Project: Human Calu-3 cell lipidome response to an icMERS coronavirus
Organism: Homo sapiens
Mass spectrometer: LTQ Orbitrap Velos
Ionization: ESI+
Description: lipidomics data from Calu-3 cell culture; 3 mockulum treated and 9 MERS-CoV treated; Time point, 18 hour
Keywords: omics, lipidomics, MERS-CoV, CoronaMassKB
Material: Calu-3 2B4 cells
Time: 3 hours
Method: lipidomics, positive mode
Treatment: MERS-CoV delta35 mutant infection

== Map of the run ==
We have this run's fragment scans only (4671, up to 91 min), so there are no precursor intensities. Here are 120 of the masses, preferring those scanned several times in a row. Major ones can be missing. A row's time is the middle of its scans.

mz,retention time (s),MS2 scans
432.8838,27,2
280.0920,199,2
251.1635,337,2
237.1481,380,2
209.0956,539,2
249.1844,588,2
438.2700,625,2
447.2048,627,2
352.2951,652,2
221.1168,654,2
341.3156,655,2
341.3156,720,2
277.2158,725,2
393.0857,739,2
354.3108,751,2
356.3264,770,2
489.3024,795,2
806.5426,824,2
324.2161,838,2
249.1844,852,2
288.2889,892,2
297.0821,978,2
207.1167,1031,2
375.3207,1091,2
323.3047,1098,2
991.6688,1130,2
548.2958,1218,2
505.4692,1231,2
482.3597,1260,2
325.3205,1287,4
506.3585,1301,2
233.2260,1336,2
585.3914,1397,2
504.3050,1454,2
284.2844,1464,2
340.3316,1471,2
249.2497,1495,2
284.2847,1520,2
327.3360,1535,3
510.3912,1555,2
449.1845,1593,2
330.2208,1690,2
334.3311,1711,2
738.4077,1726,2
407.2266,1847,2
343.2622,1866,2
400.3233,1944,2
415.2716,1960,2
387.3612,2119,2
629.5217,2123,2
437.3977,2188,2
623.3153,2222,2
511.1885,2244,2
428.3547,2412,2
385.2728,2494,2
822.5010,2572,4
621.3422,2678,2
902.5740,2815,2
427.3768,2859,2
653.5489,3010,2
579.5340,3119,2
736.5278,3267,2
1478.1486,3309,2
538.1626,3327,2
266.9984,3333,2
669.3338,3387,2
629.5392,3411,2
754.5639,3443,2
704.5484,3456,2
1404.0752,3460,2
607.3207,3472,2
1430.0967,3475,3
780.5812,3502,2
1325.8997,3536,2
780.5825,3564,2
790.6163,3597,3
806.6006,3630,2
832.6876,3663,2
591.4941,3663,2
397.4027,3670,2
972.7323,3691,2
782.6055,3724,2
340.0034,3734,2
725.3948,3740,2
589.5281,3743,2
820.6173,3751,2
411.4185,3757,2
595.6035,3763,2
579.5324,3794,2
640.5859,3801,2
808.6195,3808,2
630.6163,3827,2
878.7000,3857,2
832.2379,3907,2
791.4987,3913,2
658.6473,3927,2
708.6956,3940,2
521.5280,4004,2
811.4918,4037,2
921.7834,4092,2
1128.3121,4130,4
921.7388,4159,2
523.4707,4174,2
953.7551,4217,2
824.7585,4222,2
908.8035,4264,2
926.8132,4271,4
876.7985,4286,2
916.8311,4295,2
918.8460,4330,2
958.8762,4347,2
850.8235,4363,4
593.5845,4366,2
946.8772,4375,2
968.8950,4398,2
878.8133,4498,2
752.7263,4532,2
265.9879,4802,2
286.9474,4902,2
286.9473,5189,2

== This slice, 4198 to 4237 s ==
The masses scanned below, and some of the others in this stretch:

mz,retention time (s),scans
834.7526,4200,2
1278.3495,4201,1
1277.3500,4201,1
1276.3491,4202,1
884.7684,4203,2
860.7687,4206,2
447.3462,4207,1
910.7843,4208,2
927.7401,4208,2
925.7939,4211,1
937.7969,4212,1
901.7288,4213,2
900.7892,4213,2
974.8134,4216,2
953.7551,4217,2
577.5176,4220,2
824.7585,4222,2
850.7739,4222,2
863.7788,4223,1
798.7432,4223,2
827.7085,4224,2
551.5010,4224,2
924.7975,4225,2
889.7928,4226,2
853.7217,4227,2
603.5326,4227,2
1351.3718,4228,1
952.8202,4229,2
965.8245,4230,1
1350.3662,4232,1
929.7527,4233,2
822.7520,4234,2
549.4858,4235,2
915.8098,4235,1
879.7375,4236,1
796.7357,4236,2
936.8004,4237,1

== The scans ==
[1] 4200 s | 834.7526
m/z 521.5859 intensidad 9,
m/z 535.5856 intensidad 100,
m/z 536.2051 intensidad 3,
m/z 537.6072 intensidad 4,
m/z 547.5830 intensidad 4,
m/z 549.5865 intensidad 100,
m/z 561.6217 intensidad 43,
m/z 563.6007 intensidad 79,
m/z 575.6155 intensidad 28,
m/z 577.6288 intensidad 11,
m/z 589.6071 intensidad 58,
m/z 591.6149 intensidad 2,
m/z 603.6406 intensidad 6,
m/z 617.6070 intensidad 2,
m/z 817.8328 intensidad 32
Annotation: Ion formula probably C52H100NO6+. This scan alone may not settle the call.

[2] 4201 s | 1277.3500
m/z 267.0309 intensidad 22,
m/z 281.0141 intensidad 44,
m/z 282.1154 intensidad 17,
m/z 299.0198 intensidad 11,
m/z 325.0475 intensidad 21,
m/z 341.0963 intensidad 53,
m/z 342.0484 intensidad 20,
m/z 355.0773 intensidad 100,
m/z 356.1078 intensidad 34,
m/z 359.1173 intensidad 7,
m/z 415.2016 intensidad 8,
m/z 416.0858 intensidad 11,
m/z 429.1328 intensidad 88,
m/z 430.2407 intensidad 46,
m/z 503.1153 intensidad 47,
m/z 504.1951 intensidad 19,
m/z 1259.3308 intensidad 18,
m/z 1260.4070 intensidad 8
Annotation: Reads as siloxane background ion. This scan alone may not settle the call.

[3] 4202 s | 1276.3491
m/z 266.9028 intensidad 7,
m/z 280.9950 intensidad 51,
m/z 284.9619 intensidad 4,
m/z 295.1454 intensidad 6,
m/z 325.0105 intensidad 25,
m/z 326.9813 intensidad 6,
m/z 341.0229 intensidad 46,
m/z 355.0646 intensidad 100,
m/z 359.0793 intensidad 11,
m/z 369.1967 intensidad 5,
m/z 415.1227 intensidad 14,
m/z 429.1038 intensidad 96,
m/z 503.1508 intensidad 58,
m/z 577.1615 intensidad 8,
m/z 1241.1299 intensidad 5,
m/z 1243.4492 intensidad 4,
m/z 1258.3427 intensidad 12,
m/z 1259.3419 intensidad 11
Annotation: Reads as siloxane background ion. This scan alone may not settle the call.

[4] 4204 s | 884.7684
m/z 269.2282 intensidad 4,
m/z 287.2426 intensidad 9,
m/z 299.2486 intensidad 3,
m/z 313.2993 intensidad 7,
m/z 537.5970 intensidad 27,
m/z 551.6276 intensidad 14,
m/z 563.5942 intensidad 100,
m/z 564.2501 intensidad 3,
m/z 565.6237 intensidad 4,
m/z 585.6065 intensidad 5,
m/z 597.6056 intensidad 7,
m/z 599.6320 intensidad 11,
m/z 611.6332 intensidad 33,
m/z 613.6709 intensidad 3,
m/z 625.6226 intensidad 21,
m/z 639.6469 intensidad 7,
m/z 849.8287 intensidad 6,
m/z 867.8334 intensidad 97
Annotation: Ion formula probably C56H102NO6+. This scan alone may not settle the call.

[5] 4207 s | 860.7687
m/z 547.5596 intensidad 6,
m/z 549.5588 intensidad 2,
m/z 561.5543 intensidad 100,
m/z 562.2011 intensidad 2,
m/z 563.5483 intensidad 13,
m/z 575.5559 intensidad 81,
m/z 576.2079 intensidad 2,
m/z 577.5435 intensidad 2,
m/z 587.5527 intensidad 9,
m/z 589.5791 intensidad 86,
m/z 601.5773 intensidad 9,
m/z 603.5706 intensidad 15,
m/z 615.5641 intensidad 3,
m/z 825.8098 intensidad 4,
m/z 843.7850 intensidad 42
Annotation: Ion formula probably C54H102NO6+. This scan alone may not settle the call.

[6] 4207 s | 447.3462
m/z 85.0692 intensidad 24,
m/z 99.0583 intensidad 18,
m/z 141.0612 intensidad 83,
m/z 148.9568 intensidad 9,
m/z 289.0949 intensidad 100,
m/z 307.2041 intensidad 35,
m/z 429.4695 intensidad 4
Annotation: Ion formula probably C28H47O4+. This scan alone may not settle the call. Some main peaks are unassigned, so the spectrum may be mixed.

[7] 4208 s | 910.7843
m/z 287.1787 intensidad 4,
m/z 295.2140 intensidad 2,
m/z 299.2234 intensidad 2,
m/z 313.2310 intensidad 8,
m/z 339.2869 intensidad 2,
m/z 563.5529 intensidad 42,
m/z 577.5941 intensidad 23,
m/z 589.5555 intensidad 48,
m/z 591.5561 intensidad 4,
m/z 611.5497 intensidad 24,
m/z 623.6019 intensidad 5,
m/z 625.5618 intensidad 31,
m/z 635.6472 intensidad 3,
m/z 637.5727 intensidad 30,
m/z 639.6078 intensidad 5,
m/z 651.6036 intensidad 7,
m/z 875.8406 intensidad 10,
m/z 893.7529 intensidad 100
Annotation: Ion formula probably C58H104NO6+.

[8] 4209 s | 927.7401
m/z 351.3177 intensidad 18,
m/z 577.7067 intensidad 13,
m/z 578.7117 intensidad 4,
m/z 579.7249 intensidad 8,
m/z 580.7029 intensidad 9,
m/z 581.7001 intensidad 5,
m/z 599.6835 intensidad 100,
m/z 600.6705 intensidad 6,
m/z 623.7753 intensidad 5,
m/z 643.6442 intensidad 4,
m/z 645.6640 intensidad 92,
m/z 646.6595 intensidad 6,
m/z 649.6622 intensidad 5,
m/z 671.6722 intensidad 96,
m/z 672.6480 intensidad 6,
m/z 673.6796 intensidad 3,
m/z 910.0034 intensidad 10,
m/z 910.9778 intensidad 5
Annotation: Ion formula C59H100NaO6+; adduct and structure open. This scan alone may not settle the call.

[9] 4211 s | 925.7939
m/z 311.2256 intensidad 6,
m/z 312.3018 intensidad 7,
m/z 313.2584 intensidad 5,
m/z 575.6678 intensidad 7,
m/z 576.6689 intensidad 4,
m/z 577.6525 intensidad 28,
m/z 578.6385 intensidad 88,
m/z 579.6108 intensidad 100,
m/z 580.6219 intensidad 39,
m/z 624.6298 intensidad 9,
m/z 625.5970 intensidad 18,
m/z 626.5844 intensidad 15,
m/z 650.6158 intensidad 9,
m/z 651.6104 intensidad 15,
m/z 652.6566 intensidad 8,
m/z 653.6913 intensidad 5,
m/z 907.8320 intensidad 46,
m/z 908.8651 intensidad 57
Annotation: Ion formula probably C58H105N2O6+. Another ion of the same compound would help confirm this.

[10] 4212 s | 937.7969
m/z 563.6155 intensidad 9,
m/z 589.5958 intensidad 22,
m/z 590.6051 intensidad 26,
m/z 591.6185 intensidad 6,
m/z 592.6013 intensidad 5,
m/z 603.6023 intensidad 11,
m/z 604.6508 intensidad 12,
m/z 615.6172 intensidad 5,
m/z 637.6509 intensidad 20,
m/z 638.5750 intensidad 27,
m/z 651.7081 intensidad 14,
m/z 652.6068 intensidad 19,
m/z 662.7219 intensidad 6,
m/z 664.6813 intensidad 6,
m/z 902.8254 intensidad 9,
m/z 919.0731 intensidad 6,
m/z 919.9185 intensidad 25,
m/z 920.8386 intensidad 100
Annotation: Ion formula probably C59H105N2O6+. Another ion of the same compound would help confirm this.

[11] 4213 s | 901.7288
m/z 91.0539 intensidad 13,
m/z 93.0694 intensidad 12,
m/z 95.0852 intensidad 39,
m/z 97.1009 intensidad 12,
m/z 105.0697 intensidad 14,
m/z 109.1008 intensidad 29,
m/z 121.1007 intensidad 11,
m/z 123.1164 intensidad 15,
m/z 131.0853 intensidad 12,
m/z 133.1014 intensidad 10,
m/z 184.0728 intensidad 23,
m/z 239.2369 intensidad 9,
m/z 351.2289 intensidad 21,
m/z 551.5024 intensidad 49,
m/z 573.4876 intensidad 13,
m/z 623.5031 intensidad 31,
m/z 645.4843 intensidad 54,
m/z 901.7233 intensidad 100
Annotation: Fragments with one fitting formula: 133.1014 C10H13+, 131.0853 C10H11+, 123.1164 C9H15+, 121.1007 C9H13+, 109.1008 C8H13+, 105.0697 C8H9+, 97.1009 C7H13+, 95.0852 C7H11+, 93.0694 C7H9+, 91.0539 C7H7+. Often a marker: 91.0539 (benzyl or tropylium); isomers are possible. Formula: undetermined. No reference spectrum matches.

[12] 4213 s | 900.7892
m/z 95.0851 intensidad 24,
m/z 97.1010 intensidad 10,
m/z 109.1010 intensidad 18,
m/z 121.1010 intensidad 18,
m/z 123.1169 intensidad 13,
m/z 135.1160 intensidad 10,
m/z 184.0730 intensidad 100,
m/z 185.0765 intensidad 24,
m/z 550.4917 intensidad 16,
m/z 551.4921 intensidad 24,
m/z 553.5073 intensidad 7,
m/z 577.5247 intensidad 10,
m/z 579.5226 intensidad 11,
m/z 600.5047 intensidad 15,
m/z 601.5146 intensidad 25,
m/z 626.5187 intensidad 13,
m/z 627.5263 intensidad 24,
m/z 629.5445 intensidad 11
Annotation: Fragments with one fitting formula: 123.1169 C9H15+, 121.1010 C9H13+, 109.1010 C8H13+, 97.1010 C7H13+, 95.0851 C7H11+. Formula: undetermined. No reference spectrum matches.

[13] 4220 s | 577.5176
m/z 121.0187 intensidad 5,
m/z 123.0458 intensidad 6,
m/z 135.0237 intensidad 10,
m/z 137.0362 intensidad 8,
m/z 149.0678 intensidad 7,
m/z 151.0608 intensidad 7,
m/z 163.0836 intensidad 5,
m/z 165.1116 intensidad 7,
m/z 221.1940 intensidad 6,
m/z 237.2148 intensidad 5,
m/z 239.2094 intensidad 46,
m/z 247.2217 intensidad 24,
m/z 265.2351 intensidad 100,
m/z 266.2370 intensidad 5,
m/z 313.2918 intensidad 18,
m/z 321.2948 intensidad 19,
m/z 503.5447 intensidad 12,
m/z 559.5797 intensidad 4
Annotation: Ion formula C37H69O4+; adduct and structure open. This scan alone may not settle the call. Some main peaks are unassigned, so the spectrum may be mixed.

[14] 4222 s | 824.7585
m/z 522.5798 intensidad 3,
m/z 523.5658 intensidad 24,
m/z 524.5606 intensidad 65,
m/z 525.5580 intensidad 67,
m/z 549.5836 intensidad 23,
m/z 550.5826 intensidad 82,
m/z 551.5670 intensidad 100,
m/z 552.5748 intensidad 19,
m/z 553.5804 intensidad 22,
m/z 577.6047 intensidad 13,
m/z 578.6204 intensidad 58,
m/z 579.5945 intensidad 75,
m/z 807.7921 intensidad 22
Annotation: Ion formula probably C51H100NO6+. What was isolated is the M+2 isotope of that ion.

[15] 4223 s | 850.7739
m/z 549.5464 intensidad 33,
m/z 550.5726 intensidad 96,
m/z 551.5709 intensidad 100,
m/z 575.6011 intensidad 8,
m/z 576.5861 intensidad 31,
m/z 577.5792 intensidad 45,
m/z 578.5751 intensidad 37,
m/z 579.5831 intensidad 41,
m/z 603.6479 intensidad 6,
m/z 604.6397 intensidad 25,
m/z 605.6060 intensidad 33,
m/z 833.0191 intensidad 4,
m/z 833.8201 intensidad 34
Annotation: Ion formula probably C53H102NO6+. What was isolated is the M+2 isotope of that ion.

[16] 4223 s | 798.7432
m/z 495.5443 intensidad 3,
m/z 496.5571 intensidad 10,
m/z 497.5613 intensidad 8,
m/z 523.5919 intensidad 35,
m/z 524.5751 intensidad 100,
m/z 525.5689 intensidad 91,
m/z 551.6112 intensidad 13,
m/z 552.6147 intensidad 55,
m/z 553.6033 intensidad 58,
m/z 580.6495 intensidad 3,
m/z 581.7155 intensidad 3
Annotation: Ion formula probably C49H98NO6+. What was isolated is the M+2 isotope of that ion.

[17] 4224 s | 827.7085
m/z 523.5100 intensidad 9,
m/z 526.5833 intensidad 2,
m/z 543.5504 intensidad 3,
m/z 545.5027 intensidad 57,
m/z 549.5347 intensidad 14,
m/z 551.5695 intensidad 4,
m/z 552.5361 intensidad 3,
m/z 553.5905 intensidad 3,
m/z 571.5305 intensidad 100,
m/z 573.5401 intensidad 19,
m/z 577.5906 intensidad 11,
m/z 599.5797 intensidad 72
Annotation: Ion formula C51H96NaO6+; adduct and structure open. This scan alone may not settle the call.

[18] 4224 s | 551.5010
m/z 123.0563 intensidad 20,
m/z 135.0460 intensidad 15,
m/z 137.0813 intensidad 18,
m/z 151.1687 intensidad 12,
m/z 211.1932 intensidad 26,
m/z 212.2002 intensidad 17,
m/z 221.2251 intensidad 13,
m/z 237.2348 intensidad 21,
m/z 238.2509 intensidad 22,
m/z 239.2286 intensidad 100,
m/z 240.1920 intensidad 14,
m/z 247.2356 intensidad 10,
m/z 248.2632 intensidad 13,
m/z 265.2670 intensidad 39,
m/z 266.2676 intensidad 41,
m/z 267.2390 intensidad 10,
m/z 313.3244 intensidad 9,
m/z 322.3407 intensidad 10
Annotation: Ion formula probably C35H67O4+. This scan alone may not settle the call. Some main peaks are unassigned, so the spectrum may be mixed.

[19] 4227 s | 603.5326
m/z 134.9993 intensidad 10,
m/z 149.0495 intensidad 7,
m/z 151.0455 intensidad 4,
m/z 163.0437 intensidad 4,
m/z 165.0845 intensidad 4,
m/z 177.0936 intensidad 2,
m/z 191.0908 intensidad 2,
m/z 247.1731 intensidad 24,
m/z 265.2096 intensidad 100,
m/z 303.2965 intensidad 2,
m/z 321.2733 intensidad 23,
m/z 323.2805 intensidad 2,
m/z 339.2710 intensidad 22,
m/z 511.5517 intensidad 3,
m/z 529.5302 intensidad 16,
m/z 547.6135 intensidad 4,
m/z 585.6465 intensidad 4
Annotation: Ion formula C39H71O4+; adduct and structure open. This scan alone may not settle the call. Some main peaks are unassigned, so the spectrum may be mixed.

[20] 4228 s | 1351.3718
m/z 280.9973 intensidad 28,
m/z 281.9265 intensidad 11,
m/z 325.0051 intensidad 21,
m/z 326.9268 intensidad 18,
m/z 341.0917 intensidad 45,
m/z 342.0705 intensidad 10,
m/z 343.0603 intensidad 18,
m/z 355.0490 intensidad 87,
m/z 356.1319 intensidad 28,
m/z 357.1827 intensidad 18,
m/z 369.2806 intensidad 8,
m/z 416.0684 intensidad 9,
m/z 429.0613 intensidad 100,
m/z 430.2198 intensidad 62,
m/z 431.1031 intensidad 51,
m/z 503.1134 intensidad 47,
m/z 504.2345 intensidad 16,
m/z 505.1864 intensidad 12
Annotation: Reads as siloxane background ion. This scan alone may not settle the call.

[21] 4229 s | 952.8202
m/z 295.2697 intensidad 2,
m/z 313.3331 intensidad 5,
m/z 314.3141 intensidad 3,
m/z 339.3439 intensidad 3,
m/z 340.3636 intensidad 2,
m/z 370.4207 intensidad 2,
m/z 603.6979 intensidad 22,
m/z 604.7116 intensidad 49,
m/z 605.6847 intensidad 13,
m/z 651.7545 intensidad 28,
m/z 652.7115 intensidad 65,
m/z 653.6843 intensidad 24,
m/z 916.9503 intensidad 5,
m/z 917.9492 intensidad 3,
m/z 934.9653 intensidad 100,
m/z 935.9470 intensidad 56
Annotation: Ion formula probably C61H108NO6+. What was isolated is the M+2 isotope of that ion.

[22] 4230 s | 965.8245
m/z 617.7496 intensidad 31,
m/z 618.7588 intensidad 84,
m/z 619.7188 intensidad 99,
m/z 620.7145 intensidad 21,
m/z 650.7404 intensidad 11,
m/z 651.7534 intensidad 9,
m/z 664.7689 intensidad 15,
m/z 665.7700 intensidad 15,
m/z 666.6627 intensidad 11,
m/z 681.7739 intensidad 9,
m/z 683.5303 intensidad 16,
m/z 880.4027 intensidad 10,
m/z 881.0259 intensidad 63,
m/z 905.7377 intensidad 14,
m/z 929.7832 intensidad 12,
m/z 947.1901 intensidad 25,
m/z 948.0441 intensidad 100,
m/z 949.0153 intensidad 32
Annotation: Ion formula probably C61H109N2O6+. Another ion of the same compound would help confirm this.

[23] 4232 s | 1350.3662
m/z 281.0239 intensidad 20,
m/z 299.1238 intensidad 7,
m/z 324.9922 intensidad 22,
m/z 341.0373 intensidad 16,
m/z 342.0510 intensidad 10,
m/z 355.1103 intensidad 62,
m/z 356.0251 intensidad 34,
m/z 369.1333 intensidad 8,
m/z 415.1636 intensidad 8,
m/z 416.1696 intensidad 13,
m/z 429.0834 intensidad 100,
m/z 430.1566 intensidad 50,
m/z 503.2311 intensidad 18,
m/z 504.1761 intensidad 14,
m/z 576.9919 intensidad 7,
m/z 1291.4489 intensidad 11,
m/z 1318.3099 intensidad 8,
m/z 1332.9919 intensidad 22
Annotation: Reads as siloxane background ion. This scan alone may not settle the call.

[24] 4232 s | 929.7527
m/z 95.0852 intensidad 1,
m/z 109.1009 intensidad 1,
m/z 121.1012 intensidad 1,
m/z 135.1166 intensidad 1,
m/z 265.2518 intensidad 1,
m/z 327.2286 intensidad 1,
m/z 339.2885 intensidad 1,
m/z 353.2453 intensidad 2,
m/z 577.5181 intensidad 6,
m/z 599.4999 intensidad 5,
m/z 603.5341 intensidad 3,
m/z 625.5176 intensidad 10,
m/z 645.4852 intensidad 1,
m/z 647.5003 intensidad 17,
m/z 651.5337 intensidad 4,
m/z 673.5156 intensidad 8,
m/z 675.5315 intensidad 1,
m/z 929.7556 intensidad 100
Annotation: Ion formula probably C59H102NaO6+.
Peaks: 95.0852 = C7H11+; 109.1009 = C8H13+; 121.1012 = C9H13+; 265.2518 = C18H33O+; 339.2885 = C21H39O3+; 353.2453 = C22H34NaO2+; 599.4999 = C37H68NaO4+; 603.5341 = C39H71O4+; 645.4852 = C41H66NaO4+; 673.5156 = C43H70NaO4+; 929.7556 = C59H102NaO6+ precursor

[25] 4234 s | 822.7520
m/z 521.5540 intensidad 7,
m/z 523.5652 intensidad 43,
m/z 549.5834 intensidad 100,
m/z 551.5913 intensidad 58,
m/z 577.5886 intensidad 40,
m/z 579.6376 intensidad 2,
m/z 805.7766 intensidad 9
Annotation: Ion formula probably C51H100NO6+. This scan alone may not settle the call.

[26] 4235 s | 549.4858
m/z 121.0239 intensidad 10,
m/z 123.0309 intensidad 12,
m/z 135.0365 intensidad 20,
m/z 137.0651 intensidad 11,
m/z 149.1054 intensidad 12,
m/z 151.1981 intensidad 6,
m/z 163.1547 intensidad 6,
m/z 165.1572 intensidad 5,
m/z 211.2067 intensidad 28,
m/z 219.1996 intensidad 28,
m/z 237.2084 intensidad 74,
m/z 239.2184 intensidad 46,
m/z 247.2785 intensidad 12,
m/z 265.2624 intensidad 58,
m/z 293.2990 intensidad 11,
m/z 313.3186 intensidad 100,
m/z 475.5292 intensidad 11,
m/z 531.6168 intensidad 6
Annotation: Ion formula C35H65O4+; adduct and structure open. This scan alone may not settle the call. Some main peaks are unassigned, so the spectrum may be mixed.

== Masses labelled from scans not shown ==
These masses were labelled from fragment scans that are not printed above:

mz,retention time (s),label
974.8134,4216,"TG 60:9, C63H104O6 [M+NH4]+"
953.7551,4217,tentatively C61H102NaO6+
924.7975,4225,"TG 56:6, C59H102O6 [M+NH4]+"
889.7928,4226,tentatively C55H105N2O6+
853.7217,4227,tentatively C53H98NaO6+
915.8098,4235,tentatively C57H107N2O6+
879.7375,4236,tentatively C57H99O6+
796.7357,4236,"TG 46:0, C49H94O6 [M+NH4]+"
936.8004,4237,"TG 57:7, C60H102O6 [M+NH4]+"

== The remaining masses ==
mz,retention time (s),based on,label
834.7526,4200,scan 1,tentatively C52H100NO6+
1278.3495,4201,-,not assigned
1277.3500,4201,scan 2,probably a siloxane background ion
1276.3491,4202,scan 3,probably a siloxane background ion
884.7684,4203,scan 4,tentatively C56H102NO6+
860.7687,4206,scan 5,tentatively C54H102NO6+
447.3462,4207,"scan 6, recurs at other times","tentatively C28H47O4+ (the spectrum may be mixed) (perhaps background, or a peak's tail)"
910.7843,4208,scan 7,tentatively C58H104NO6+
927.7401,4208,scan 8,probably C59H100NaO6+
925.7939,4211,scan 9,tentatively C58H105N2O6+
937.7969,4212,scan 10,tentatively C59H105N2O6+
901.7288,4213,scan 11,not assigned
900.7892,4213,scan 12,not assigned
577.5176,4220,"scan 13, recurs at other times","probably C37H69O4+ (the spectrum may be mixed) (perhaps background, or a peak's tail)"
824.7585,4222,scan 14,perhaps an isotope peak of C51H100NO6+
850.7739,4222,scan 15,perhaps an isotope peak of C53H102NO6+
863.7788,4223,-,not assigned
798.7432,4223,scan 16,perhaps an isotope peak of C49H98NO6+
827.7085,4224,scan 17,probably C51H96NaO6+
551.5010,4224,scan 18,tentatively C35H67O4+ (the spectrum may be mixed)
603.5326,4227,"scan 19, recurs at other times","probably C39H71O4+ (the spectrum may be mixed) (perhaps background, or a peak's tail)"
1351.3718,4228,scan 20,probably a siloxane background ion
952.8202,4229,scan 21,perhaps an isotope peak of C61H108NO6+
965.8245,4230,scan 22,tentatively C61H109N2O6+
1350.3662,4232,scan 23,probably a siloxane background ion
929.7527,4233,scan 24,tentatively C59H102NaO6+
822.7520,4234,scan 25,tentatively C51H100NO6+
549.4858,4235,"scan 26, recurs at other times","probably C35H65O4+ (the spectrum may be mixed) (perhaps background, or a peak's tail)"